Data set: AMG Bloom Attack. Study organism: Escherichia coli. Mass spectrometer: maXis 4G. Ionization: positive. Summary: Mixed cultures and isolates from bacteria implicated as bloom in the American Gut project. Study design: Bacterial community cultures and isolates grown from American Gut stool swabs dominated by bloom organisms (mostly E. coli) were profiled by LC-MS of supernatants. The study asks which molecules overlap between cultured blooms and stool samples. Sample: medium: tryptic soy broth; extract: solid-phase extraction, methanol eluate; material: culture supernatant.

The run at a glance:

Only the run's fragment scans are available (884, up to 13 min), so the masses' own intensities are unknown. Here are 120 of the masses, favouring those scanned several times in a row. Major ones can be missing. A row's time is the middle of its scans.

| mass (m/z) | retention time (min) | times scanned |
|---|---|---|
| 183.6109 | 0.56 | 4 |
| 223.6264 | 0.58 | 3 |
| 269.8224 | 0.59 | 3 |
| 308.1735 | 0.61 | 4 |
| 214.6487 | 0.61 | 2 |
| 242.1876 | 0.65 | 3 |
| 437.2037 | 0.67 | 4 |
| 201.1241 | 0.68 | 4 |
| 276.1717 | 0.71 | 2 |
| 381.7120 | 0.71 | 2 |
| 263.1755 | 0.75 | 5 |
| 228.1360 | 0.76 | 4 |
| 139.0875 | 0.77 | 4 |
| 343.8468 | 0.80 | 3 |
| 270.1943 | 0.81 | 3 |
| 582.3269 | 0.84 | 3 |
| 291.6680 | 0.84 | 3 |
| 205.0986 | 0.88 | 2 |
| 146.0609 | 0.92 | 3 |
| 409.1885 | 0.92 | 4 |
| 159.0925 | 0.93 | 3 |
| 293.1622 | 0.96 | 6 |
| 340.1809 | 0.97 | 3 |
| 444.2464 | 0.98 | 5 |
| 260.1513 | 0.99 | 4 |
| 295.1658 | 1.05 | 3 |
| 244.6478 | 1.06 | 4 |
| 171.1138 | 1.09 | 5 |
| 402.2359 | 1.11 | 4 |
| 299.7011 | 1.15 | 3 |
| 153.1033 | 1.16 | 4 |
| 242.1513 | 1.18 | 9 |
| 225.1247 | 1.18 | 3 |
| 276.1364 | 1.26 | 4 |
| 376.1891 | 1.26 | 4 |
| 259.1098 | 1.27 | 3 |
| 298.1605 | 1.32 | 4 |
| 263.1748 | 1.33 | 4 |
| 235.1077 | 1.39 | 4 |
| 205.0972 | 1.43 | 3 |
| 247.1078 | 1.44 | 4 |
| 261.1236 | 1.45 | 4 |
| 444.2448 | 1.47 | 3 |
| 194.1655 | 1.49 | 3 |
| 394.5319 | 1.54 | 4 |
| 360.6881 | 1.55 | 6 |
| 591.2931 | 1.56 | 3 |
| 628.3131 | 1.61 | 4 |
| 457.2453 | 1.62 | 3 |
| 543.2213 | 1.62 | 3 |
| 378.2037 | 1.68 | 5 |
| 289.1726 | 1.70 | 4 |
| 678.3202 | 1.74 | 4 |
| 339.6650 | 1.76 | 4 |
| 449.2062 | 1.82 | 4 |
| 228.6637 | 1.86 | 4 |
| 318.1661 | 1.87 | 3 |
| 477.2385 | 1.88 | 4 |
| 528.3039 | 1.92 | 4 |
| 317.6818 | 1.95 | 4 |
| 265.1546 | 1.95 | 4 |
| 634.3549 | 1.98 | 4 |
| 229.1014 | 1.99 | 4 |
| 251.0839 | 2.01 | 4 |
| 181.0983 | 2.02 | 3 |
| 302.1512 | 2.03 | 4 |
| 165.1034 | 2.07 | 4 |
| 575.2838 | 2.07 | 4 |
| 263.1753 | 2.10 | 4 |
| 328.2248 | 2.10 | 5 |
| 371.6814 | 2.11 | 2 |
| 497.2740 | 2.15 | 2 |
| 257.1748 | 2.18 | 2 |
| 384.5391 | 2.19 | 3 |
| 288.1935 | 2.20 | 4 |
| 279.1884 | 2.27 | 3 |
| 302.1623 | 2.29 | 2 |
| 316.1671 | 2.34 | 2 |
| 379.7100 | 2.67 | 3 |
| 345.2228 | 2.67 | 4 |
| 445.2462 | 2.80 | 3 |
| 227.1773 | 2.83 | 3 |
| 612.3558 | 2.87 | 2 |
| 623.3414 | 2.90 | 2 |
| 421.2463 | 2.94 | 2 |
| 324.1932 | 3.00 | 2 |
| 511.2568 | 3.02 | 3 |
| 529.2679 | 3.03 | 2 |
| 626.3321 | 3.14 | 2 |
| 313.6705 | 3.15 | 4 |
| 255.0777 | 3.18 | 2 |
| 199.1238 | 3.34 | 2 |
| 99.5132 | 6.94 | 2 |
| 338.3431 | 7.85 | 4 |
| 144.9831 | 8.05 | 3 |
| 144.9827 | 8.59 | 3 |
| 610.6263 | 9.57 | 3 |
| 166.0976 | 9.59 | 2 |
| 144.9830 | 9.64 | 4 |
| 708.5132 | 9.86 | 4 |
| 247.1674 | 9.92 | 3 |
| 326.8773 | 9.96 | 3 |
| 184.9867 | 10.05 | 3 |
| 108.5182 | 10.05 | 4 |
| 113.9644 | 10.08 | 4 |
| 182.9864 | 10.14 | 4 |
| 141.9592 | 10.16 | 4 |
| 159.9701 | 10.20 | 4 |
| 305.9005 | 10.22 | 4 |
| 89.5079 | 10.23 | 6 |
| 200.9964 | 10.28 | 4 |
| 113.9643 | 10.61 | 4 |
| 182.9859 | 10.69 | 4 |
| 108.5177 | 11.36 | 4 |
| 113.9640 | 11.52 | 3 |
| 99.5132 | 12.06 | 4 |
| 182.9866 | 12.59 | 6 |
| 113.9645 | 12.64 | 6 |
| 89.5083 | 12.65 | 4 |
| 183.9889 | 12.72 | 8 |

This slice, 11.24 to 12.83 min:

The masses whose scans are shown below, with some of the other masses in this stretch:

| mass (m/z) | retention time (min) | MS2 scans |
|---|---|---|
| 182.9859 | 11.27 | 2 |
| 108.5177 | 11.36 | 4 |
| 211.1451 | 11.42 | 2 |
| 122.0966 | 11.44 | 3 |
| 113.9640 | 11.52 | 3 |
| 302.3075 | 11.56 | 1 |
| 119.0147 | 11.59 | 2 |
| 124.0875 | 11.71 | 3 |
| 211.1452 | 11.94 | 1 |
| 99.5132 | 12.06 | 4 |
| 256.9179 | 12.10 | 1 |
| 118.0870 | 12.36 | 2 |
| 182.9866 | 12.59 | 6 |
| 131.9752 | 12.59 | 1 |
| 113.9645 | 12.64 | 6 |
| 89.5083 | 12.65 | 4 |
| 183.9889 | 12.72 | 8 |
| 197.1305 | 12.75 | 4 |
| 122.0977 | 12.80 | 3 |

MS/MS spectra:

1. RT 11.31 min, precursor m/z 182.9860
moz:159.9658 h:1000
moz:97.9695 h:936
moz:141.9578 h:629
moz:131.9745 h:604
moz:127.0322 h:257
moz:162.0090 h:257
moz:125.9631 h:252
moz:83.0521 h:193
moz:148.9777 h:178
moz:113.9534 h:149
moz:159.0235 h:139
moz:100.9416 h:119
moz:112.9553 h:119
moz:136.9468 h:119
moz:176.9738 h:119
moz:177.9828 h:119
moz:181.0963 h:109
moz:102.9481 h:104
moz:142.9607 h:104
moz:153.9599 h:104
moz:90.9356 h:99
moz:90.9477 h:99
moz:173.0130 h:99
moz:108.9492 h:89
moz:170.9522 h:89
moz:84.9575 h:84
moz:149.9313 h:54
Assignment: Reads as inorganic or metal-containing ion. A better scan would help confirm this. Confidence 0.78.

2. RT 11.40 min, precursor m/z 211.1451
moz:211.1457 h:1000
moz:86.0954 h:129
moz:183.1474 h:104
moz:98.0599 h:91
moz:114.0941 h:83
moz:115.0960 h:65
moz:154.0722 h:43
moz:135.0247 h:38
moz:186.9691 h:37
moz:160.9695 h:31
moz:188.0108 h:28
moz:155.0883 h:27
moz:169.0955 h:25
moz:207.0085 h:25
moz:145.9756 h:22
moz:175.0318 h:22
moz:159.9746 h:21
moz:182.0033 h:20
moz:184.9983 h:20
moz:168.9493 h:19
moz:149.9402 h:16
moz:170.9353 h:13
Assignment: [M+H]+ of C11H18N2O2; a weak lead is Cyclo(proline-leucine), CC(C)CC1NC(=O)C2CCCN2C1=O or something close to it.

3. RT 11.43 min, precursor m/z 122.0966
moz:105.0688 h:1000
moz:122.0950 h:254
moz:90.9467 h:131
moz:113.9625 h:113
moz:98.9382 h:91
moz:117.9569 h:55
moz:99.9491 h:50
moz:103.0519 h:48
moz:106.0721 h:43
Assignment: Composition C8H12N+; not identified further. Confidence 0.96. Likely class: Benzene and substituted derivatives. A better scan would help confirm this.
Annotated peaks: 122.0950: precursor | 105.0688: C8H9+

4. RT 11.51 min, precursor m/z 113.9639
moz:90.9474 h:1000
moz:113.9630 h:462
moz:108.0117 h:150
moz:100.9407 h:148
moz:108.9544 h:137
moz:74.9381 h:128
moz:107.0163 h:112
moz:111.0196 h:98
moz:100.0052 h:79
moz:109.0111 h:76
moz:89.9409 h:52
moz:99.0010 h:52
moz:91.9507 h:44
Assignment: Reads as inorganic or metal-containing ion. Confidence 0.80.

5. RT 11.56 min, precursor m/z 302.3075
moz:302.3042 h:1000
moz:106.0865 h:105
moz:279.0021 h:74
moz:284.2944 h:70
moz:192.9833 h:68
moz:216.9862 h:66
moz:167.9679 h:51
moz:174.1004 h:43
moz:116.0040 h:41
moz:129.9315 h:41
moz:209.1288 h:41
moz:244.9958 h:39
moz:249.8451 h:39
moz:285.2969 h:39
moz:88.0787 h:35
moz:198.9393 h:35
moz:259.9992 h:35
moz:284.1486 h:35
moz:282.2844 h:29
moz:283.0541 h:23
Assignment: Best ion formula, uncertain: C18H40NO2+.

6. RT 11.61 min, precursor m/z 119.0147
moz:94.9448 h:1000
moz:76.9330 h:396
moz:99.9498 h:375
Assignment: Reads as inorganic or metal-containing ion. Confidence 0.80.

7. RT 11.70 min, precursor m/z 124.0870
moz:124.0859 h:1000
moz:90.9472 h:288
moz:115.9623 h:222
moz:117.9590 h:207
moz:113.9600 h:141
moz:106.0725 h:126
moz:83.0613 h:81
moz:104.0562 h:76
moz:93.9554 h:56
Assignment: Best ion formula, uncertain: C6H10N3+. A better scan would help confirm this.

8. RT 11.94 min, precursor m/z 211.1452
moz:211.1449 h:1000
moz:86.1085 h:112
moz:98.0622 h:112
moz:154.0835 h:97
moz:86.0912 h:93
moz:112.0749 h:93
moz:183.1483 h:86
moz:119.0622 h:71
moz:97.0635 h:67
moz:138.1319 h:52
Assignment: Composition C11H19N2O2+; not identified further. A better scan would help confirm this.

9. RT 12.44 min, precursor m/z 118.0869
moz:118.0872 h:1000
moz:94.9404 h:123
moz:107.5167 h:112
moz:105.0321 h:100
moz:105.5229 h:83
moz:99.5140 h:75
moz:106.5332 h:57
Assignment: Best ion formula, uncertain: C5H12NO2+. A better scan would help confirm this.

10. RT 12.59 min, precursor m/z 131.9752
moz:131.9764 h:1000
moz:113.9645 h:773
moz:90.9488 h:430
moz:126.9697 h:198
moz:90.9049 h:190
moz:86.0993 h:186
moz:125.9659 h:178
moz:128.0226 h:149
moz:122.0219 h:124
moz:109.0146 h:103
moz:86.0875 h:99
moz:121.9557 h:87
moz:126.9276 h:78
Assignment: Reads as iron adduct ion (FeC2H6NO2+). A better scan would help confirm this. Confidence 0.94.

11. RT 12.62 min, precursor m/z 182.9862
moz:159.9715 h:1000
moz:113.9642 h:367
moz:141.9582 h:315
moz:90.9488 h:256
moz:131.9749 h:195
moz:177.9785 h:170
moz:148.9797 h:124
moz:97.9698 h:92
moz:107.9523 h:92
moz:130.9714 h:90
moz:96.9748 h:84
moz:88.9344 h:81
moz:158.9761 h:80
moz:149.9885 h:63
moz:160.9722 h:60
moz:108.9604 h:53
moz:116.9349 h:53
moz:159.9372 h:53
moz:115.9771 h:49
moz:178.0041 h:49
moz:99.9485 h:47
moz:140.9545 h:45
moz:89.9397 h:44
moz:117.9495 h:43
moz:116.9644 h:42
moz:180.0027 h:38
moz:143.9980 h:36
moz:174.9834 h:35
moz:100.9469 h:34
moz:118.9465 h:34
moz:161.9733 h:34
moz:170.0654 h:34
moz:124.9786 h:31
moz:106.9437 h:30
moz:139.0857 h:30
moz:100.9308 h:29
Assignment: Reads as inorganic or metal-containing ion. Confidence 0.80.

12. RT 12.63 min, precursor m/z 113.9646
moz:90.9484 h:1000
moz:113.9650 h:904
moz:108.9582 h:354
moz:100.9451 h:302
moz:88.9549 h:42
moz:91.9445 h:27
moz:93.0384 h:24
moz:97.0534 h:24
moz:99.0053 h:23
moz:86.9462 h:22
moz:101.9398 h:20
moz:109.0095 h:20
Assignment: Reads as iron adduct ion (FeC2H4NO+). Confidence 0.96.

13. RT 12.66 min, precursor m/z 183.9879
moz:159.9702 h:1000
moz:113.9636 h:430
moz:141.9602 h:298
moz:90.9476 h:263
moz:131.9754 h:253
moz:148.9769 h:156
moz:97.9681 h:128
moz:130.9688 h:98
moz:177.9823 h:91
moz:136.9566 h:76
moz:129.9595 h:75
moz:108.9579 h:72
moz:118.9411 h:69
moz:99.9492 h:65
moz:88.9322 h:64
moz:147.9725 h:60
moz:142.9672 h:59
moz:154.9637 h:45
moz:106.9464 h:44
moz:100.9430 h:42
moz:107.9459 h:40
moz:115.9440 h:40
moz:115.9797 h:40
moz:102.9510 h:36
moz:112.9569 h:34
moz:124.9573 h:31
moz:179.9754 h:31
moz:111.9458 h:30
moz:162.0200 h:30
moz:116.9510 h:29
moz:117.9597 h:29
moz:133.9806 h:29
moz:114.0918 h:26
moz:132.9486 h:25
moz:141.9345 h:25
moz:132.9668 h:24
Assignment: Reads as inorganic or metal-containing ion. Confidence 0.80.

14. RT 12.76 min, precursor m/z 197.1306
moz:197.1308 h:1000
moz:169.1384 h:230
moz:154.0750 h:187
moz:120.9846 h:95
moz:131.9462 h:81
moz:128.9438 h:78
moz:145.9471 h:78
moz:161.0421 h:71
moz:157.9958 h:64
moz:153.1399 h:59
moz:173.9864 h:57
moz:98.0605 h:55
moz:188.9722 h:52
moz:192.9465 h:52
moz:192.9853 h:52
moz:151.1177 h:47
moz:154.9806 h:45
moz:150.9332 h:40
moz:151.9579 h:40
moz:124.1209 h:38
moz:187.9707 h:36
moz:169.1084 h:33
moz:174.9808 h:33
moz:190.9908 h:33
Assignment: Mass differences fit CO2 to 153.1399. Small ions: 153.1399 C9H17N2+.

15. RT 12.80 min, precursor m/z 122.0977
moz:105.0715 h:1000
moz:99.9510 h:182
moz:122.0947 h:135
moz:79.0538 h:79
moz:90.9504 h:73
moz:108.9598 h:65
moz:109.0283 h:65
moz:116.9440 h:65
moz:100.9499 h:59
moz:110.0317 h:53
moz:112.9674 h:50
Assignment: Composition C8H12N+; not identified further. A better scan would help confirm this.

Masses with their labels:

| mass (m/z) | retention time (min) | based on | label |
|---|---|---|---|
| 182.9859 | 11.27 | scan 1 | probably an inorganic or metal-containing ion |
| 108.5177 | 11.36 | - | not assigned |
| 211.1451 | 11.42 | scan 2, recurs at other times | tentatively Cyclo(proline-leucine) or an isomer, C11H18N2O2 [M+H]+ (perhaps background, or a peak's tail) |
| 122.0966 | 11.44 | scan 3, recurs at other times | probably C8H12N+ (perhaps background, or a peak's tail) |
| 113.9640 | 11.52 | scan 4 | probably an inorganic or metal-containing ion |
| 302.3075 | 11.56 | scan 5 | tentatively C18H40NO2+ |
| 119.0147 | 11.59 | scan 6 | probably an inorganic or metal-containing ion |
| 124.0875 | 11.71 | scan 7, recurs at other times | tentatively C6H10N3+ (perhaps background, or a peak's tail) |
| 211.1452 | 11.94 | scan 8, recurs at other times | probably C11H19N2O2+ (perhaps background, or a peak's tail) |
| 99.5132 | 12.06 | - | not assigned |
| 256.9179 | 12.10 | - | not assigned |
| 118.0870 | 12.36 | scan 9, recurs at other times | tentatively C5H12NO2+ (perhaps background, or a peak's tail) |
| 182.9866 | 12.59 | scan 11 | probably an inorganic or metal-containing ion |
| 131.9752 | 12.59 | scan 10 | probably an iron adduct ion |
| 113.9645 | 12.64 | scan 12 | probably an iron adduct ion |
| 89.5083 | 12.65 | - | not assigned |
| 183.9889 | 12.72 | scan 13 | probably an inorganic or metal-containing ion |
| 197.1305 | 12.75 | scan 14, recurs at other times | not assigned (perhaps background, or a peak's tail) |
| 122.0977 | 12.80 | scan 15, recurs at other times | probably C8H12N+ (perhaps background, or a peak's tail) |